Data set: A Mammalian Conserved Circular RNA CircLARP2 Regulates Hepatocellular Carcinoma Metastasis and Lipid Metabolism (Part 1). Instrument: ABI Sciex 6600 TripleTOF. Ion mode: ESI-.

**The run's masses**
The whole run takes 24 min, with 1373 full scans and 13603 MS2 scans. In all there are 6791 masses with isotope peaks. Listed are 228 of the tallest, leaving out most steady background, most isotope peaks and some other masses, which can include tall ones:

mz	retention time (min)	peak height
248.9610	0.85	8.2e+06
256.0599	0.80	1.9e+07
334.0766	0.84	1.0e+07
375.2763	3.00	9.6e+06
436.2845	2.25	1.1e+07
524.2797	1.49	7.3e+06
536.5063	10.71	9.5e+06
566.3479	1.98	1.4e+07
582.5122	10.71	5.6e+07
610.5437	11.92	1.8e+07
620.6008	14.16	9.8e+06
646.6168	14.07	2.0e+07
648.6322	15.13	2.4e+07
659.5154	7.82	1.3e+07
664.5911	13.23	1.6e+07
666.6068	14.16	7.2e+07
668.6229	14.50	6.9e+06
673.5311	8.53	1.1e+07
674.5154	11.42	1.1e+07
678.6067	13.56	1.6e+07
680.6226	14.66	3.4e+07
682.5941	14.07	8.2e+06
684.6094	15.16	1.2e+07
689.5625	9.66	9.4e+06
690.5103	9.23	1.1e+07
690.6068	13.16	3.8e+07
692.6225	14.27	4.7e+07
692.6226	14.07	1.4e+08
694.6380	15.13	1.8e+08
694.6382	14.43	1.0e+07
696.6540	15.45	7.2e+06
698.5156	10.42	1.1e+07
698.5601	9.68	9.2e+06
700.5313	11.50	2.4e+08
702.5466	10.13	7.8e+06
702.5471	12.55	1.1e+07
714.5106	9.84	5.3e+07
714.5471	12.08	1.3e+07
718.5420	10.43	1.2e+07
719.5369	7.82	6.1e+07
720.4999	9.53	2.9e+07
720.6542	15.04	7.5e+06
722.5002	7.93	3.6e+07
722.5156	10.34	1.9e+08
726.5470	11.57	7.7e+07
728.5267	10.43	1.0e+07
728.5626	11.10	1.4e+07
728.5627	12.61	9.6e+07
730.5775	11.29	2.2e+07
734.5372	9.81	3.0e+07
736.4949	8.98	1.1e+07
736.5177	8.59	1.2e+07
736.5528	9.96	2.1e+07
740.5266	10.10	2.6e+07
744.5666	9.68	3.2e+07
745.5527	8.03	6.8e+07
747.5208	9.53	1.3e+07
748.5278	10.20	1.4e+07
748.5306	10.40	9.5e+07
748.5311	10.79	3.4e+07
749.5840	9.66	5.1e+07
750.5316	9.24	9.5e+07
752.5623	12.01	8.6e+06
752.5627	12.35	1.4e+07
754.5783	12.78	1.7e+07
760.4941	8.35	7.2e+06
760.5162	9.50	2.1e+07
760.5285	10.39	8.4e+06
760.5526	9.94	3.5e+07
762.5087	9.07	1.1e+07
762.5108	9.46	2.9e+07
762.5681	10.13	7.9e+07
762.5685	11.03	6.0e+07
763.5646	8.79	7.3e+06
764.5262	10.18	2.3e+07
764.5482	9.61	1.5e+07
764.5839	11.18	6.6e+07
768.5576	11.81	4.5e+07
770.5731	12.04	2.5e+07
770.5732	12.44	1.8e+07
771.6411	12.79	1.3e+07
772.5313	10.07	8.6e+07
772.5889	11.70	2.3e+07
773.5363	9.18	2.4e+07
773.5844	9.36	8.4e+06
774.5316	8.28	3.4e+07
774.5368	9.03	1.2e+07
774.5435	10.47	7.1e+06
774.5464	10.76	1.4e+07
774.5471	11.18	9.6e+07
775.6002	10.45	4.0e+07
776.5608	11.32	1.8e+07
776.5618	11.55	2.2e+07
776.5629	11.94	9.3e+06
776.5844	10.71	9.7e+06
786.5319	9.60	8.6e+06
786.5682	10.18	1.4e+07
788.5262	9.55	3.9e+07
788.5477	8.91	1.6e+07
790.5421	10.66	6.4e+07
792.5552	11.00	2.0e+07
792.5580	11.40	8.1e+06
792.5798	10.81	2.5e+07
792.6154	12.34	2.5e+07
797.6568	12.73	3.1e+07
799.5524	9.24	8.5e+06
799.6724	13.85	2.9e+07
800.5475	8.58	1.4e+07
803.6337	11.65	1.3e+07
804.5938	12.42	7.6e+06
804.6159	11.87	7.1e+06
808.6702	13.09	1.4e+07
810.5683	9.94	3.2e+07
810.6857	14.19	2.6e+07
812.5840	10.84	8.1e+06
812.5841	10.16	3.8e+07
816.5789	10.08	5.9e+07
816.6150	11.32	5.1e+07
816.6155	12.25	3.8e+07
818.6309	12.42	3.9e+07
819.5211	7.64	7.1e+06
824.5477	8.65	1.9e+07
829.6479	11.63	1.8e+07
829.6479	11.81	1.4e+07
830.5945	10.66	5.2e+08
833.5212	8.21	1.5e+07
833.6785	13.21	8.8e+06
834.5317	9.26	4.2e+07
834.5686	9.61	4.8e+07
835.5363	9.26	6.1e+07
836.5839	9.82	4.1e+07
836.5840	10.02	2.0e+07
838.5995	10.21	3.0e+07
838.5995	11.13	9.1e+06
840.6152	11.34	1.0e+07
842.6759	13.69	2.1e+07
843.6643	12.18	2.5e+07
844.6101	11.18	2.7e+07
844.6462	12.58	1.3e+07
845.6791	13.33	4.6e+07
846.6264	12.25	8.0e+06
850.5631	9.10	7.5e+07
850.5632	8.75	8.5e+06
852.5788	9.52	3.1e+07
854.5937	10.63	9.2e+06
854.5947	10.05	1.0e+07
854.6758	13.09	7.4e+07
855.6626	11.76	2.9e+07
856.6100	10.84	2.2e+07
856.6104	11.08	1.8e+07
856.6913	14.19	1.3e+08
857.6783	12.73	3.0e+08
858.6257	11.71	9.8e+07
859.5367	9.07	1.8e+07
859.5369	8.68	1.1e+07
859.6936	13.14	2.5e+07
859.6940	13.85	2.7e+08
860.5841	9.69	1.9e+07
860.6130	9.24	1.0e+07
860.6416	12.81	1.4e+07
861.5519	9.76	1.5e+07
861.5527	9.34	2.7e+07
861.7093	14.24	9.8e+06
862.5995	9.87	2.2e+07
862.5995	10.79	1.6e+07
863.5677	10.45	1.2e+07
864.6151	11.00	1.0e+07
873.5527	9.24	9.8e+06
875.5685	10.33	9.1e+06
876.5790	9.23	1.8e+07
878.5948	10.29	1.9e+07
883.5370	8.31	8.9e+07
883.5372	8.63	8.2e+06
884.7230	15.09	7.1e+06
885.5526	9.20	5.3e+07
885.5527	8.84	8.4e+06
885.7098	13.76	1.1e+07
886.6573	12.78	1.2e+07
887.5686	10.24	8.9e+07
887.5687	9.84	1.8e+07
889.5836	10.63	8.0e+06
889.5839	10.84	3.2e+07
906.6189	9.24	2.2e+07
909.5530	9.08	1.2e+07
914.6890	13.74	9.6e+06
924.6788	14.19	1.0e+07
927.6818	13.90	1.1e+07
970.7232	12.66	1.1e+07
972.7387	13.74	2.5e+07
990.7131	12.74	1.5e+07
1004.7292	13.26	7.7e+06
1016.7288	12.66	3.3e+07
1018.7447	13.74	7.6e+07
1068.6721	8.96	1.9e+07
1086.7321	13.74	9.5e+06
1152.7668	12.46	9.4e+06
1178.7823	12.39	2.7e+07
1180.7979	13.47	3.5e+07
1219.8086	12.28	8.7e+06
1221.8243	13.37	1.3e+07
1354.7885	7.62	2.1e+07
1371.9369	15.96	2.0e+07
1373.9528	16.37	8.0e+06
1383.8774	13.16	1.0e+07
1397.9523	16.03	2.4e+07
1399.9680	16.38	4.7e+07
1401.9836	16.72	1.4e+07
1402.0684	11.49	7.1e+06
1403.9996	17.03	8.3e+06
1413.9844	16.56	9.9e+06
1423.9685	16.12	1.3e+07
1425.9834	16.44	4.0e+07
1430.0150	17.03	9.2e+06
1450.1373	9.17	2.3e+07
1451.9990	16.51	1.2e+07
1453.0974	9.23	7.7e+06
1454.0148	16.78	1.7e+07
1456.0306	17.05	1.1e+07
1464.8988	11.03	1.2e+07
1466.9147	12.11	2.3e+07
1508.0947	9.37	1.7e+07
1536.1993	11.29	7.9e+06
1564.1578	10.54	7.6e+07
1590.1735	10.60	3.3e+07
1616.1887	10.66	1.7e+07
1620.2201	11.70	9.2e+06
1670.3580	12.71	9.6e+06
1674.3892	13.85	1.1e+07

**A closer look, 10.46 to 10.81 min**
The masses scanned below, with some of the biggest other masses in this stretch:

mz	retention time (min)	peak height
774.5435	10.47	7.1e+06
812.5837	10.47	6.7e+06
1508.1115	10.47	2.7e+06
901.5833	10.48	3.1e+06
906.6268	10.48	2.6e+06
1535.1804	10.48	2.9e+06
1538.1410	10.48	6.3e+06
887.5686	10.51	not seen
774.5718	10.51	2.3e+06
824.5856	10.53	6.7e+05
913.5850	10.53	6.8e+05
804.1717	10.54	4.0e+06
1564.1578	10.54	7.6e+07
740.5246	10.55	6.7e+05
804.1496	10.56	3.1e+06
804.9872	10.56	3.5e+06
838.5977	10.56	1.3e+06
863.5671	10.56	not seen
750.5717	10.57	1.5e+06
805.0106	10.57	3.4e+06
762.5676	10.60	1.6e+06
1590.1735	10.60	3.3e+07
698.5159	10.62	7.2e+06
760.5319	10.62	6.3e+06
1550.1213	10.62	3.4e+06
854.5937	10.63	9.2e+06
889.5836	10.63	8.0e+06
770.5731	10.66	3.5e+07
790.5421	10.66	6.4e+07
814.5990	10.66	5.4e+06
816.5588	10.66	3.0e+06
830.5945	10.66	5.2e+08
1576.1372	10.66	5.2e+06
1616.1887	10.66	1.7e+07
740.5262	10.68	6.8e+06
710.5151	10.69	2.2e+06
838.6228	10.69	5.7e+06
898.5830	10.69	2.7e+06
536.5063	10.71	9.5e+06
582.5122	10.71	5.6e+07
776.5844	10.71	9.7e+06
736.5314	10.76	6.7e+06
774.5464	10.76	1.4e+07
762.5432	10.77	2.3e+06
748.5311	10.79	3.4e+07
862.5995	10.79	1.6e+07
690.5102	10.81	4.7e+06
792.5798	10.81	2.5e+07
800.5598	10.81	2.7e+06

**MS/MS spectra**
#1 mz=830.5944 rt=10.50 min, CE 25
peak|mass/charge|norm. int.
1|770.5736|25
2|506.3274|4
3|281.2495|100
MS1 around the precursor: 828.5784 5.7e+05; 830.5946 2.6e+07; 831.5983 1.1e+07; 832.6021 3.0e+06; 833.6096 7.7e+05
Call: Level 3: PC 18:1_18:1 | C44H84NO8P | [M+HCOO]-.
Peaks: m/z 281.2495 C18H33O2-; m/z 506.3274 C25H49NO7P-; m/z 770.5736 C43H81NO8P- (C2H4O2 lost)

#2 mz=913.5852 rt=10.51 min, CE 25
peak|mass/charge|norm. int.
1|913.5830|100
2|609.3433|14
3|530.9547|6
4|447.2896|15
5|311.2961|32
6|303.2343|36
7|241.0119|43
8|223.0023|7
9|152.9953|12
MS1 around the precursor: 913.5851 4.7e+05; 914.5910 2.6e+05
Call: phosphatidylinositol; PI 20:0_20:4; C49H87O13P; [M-H]-.
Peaks: m/z 152.9953 C3H6O5P-; m/z 223.0023 C6H8O7P-; m/z 241.0119 C6H10O8P-; m/z 303.2343 C20H31O2-; m/z 311.2961 C20H39O2-; m/z 447.2896 C23H44O6P-; m/z 609.3433 C29H54O11P-; m/z 913.5830 C49H86O13P- precursor

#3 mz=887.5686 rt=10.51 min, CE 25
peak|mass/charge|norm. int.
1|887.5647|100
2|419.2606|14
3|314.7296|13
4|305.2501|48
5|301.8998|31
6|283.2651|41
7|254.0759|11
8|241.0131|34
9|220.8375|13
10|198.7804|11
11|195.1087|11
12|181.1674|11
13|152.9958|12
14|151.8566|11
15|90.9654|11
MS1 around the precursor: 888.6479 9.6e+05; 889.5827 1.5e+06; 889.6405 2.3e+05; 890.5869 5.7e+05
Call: phosphatidylinositol; PI 18:0_20:3; C47H85O13P; [M-H]-. Chain lengths come from the fragments; sn-positions and double-bond positions are open.
Peaks: m/z 152.9958 C3H6O5P-; m/z 241.0131 C6H10O8P-; m/z 283.2651 C18H35O2-; m/z 305.2501 C20H33O2-; m/z 419.2606 C28H35O3-; m/z 887.5647 C47H84O13P- precursor

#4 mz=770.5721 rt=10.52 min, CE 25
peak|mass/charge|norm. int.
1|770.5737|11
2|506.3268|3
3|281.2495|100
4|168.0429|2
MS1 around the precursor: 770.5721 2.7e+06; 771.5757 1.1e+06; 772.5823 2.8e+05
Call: Comes out with scan 1, which has this ion among its fragments, so it may be a piece broken off in the ion source. Going by this scan only: Likely formula C43H82NO8P ([M-H]-, ion C43H81NO8P-). (p = 0.97). Likely class: Glycerophospholipids.
Peaks: m/z 281.2495 C18H33O2-; m/z 770.5737 C43H81NO8P- precursor
Candidates for C43H82NO8P [M-H]-, with the chance of each: PE-NMe2(18:1(11Z)/18:1(9Z)), CCCCCCC=CCCCCCCCCCC(=O)OCC(COP(=O)(O)OCCN(C)C)OC(=O)CCCCCCCC=CCCCCCCCC 0.11; none of these 0.89

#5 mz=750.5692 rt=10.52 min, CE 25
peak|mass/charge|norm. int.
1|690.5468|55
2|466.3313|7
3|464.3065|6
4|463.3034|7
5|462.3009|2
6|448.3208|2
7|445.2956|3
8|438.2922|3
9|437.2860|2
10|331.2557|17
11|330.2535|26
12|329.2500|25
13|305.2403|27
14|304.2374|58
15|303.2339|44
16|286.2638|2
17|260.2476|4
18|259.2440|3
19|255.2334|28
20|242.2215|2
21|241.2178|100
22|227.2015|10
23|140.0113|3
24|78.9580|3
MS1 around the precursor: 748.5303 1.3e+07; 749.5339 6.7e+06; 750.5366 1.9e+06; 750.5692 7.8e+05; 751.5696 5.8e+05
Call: A weak lead: PC O-31:0, C39H80NO7P, [M+HCOO]-. (p = 0.53) The spectrum may be mixed.
Peaks: m/z 227.2015 C14H27O2-; m/z 241.2178 C15H29O2-; m/z 255.2334 C16H31O2-; m/z 303.2339 C20H31O2-; m/z 329.2500 C22H33O2-; m/z 466.3313 C23H49NO6P-; m/z 690.5468 C38H77NO7P- (C2H4O2 lost)

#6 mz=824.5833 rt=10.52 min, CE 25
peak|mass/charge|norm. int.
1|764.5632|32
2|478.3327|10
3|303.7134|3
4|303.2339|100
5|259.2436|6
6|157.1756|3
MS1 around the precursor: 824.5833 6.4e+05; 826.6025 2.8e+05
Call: Likely formula C45H82NO7P ([M+HCOO]-, ion C46H83NO9P-). (p = 0.96). Likely class: Glycerophospholipids.
Peaks: m/z 259.2436 C19H31-; m/z 303.2339 C20H31O2-; m/z 478.3327 C24H49NO6P-; m/z 764.5632 C44H79NO7P- (C2H4O2 lost)

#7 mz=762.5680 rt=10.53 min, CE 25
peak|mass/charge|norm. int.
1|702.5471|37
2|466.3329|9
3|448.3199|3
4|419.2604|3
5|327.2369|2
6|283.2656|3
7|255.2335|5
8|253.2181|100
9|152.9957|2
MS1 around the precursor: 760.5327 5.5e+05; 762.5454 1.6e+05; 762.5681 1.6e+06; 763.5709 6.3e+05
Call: A weak lead: PC O-32:1, C40H80NO7P, [M+HCOO]-. (p = 0.67).
Peaks: m/z 253.2181 C16H29O2-; m/z 255.2335 C16H31O2-; m/z 466.3329 C23H49NO6P-; m/z 702.5471 C39H77NO7P- (C2H4O2 lost)

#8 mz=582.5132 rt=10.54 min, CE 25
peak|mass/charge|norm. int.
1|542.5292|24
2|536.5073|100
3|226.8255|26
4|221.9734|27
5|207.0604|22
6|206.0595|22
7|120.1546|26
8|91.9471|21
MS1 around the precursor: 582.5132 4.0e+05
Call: Best ion formula, uncertain: C35H68NO5-. Much of the strong signal is not assigned to this ion.

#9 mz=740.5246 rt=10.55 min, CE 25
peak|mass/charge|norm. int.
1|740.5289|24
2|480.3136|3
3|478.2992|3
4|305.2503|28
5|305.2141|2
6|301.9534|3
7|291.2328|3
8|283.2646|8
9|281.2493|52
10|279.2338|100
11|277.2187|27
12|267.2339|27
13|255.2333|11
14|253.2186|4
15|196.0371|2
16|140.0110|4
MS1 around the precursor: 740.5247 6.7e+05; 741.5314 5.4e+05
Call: Level 3: PE 18:1_18:2 | C41H76NO8P | [M-H]-. Double-bond positions are not determined.
Peaks: m/z 253.2186 C16H29O2-; m/z 255.2333 C16H31O2-; m/z 267.2339 C17H31O2-; m/z 277.2187 C18H29O2-; m/z 279.2338 C18H31O2-; m/z 281.2493 C18H33O2-; m/z 283.2646 C18H35O2-; m/z 305.2503 C20H33O2-; m/z 740.5289 C41H75NO8P- precursor

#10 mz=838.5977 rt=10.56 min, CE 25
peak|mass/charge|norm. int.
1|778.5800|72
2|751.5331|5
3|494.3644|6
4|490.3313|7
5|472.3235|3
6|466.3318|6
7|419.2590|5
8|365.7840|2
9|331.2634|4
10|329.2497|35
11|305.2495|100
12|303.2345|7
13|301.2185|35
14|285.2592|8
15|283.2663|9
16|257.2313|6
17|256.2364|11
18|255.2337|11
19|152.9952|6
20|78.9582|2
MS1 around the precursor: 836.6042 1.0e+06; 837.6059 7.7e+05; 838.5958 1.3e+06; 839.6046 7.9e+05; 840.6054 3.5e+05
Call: Probably PC O-38:5, C46H84NO7P, as [M+HCOO]-. (p = 0.75).
Peaks: m/z 255.2337 C16H31O2-; m/z 285.2592 C21H33-; m/z 301.2185 C20H29O2-; m/z 303.2345 C20H31O2-; m/z 305.2495 C20H33O2-; m/z 329.2497 C22H33O2-; m/z 419.2590 C21H40O6P-; m/z 466.3318 C23H49NO6P-; m/z 490.3313 C25H49NO6P-; m/z 494.3644 C25H53NO6P-; m/z 778.5800 C45H81NO7P- (C2H4O2 lost)

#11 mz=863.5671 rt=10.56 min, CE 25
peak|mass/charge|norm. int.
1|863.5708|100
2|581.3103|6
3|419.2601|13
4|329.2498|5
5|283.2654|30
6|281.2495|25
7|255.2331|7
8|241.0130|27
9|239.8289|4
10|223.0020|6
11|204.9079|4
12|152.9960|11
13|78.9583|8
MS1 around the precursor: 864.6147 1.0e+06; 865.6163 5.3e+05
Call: [M-H]- of PI 18:0_18:1, C45H85O13P (rule-based lipid annotation).
Peaks: m/z 152.9960 C3H6O5P-; m/z 223.0020 C6H8O7P-; m/z 241.0130 C6H10O8P-; m/z 255.2331 C16H31O2-; m/z 281.2495 C18H33O2-; m/z 283.2654 C18H35O2-; m/z 329.2498 C22H33O2-; m/z 419.2601 C28H35O3-; m/z 581.3103 C27H50O11P-; m/z 863.5708 C45H84O13P- precursor

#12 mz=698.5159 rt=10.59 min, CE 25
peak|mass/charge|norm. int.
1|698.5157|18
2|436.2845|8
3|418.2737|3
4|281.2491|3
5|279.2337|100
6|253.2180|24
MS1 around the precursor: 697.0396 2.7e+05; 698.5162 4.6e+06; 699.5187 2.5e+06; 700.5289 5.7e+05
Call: Ion formula C39H73NO7P-; adduct and structure open. (p = 1.00). Likely class: Glycerophospholipids.
Peaks: m/z 253.2180 C16H29O2-; m/z 279.2337 C18H31O2-; m/z 436.2845 C21H43NO6P-; m/z 698.5157 C39H73NO7P- precursor

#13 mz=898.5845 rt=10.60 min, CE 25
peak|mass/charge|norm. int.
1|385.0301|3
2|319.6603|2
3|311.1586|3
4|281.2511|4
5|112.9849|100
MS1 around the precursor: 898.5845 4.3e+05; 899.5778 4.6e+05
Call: Elutes with scan 1, and together they fit one molecule, C44H84NO8P, as [M+HCOO]- there and [M+HCOO+HCOONa]- here. The ion is then C46H86NNaO12P-.

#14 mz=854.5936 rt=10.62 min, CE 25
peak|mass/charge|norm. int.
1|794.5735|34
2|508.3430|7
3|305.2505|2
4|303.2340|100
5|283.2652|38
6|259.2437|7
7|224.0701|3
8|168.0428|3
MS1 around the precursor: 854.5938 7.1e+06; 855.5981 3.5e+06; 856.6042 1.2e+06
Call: PC 18:0_20:4, C46H84NO8P, [M+HCOO]-; phosphatidylcholine by its class-specific fragments.
Peaks: m/z 259.2437 C19H31-; m/z 283.2652 C18H35O2-; m/z 303.2340 C20H31O2-; m/z 508.3430 C25H51NO7P-; m/z 794.5735 C45H81NO8P- (C2H4O2 lost)

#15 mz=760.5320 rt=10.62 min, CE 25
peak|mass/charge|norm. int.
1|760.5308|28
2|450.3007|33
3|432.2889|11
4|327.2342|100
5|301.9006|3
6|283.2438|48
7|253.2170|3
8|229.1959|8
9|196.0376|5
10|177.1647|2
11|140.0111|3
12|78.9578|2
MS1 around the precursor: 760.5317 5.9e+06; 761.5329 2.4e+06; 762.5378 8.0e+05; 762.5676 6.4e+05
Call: Likely formula C44H76NO7P ([M-H]-, ion C44H75NO7P-). (p = 0.97). Likely class: Glycerophospholipids.
Peaks: m/z 229.1959 C17H25-; m/z 283.2438 C21H31-; m/z 327.2342 C22H31O2-; m/z 432.2889 C22H43NO5P-; m/z 450.3007 C22H45NO6P-; m/z 760.5308 C44H75NO7P- precursor

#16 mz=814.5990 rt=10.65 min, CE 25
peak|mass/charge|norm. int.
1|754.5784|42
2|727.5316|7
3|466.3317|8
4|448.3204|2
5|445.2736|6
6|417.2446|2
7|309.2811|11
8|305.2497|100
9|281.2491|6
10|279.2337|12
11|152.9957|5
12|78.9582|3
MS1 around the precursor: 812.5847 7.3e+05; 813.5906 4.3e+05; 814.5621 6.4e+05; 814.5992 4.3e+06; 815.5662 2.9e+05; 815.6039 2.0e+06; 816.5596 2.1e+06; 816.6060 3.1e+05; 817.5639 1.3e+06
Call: A weak lead: PC O-36:3, C44H84NO7P, [M+HCOO]-. (p = 0.55).
Peaks: m/z 152.9957 C3H6O5P-; m/z 279.2337 C18H31O2-; m/z 281.2491 C18H33O2-; m/z 305.2497 C20H33O2-; m/z 309.2811 C20H37O2-; m/z 445.2736 C23H42O6P-; m/z 466.3317 C23H49NO6P-; m/z 727.5316 C41H76O8P- (C4H9NO lost); m/z 754.5784 C43H81NO7P- (C2H4O2 lost)

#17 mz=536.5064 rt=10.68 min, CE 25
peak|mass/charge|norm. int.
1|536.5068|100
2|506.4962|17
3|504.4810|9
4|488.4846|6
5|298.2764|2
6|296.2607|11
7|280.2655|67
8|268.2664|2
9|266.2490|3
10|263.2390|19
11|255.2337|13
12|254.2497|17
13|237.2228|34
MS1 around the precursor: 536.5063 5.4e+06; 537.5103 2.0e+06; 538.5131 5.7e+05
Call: Comes out with scan 8, which has this ion among its fragments, so it may be a piece broken off in the ion source. From this scan alone: [M-H]- of Cer 34:1;O2, C34H67NO3; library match, given at the level the spectrum supports.
Peaks: m/z 237.2228 C16H29O-; m/z 254.2497 C16H32NO-; m/z 255.2337 C16H31O2-; m/z 263.2390 C18H31O-; m/z 280.2655 C18H34NO-; m/z 296.2607 C18H34NO2-; m/z 488.4846 C33H62NO- (CH4O2 lost); m/z 504.4810 C33H62NO2- (CH4O lost); m/z 506.4962 C33H64NO2- (CH2O lost); m/z 536.5068 C34H66NO3- precursor

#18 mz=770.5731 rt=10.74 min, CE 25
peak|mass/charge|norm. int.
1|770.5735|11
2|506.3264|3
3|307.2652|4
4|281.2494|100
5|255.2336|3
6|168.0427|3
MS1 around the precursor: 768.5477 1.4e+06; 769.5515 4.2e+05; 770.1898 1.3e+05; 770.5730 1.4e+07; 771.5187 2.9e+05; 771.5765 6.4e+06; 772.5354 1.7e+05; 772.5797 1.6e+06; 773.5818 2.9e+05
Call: This mass peaks at the same time as that of scan 1, which has this ion among its fragments, so it may be a piece broken off in the ion source. From this scan alone: Likely formula C43H82NO8P ([M-H]-, ion C43H81NO8P-). (p = 0.97). Likely class: Glycerophospholipids.
Peaks: m/z 281.2494 C18H33O2-; m/z 770.5735 C43H81NO8P- precursor
Candidates for C43H82NO8P [M-H]-, with the chance of each: PE-NMe2(18:1(11Z)/18:1(9Z)), CCCCCCC=CCCCCCCCCCC(=O)OCC(COP(=O)(O)OCCN(C)C)OC(=O)CCCCCCCC=CCCCCCCCC 0.11; none of these 0.89

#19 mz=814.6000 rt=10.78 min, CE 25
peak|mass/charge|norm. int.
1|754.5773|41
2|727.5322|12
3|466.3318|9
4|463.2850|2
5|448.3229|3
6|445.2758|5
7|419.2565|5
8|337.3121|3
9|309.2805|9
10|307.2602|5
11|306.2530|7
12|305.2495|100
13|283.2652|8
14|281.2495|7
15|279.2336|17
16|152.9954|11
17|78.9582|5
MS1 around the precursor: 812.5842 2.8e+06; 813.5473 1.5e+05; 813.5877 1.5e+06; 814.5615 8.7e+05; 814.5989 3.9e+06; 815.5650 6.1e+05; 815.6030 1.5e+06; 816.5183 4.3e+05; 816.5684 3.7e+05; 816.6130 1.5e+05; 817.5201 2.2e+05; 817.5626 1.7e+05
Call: A weak lead: PC O-36:3, C44H84NO7P, [M+HCOO]-. (p = 0.55).
Peaks: m/z 152.9954 C3H6O5P-; m/z 279.2336 C18H31O2-; m/z 281.2495 C18H33O2-; m/z 283.2652 C18H35O2-; m/z 305.2495 C20H33O2-; m/z 309.2805 C20H37O2-; m/z 445.2758 C30H37O3-; m/z 466.3318 C23H49NO6P-; m/z 727.5322 C41H76O8P- (C4H9NO lost); m/z 754.5773 C43H81NO7P- (C2H4O2 lost)

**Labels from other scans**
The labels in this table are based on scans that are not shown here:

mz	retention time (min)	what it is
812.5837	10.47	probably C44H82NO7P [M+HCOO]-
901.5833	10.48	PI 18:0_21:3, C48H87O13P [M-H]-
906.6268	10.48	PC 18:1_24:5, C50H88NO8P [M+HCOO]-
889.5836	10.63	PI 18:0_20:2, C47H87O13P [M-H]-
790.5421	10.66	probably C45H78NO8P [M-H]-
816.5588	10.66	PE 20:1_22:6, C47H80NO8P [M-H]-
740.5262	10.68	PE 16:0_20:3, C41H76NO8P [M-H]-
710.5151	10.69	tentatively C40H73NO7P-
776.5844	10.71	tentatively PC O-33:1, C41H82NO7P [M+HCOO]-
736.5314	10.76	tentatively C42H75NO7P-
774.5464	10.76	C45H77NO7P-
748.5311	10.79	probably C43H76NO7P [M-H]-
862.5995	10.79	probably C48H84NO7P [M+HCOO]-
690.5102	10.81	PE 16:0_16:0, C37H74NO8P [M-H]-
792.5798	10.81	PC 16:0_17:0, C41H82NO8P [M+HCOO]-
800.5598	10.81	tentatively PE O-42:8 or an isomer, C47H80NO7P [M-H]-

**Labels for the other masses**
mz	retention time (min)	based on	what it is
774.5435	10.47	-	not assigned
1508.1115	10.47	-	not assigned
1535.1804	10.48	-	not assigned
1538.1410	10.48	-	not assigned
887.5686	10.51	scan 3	PI 18:0_20:3, C47H85O13P [M-H]- (not in the survey scan, so doubtful)
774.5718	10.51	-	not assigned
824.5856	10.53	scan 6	probably C45H82NO7P [M+HCOO]-
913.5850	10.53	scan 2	PI 20:0_20:4, C49H87O13P [M-H]-
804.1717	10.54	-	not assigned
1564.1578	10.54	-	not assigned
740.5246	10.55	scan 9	PE 18:1_18:2, C41H76NO8P [M-H]-
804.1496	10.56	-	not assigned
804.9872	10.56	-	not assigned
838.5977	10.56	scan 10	likely PC O-38:5, C46H84NO7P [M+HCOO]-
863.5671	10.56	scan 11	PI 18:0_18:1, C45H85O13P [M-H]- (not in the survey scan, so doubtful)
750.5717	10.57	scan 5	tentatively PC O-31:0, C39H80NO7P [M+HCOO]- (the spectrum may be mixed)
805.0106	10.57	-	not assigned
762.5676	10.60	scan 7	tentatively PC O-32:1, C40H80NO7P [M+HCOO]-
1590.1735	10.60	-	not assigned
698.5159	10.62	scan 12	C39H73NO7P-
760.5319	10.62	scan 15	probably C44H76NO7P [M-H]-
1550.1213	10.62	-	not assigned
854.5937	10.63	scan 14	PC 18:0_20:4, C46H84NO8P [M+HCOO]-
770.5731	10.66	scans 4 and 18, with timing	C43H81NO8P-, probably an in-source fragment of the molecule that gives 830.5945 (PC 18:1_18:1)
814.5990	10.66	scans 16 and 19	tentatively PC O-36:3, C44H84NO7P [M+HCOO]-
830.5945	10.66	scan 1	PC 18:1_18:1, C44H84NO8P [M+HCOO]-
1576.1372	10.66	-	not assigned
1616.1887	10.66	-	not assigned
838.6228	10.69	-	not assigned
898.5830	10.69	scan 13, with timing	probably [M+HCOO+HCOONa]- of the molecule that gives 830.5945 (PC 18:1_18:1)
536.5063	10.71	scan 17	putatively Cer 34:1;O2, C34H67NO3 [M-H]-
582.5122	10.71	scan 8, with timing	probably [M+HCOO]- of the molecule that gives 536.5063 (putatively Cer 34:1;O2)
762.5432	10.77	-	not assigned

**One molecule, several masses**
- At 10.66 min, 3 masses probably come from one molecule, PC 18:1_18:1 (C44H84NO8P): 830.5945 [M+HCOO]-, 898.5830 [M+HCOO+HCOONa]- and 770.5731 fragment.
- At 10.71 min, 2 masses probably come from one molecule, putatively Cer 34:1;O2 (C34H67NO3): 536.5063 [M-H]- and 582.5122 [M+HCOO]-.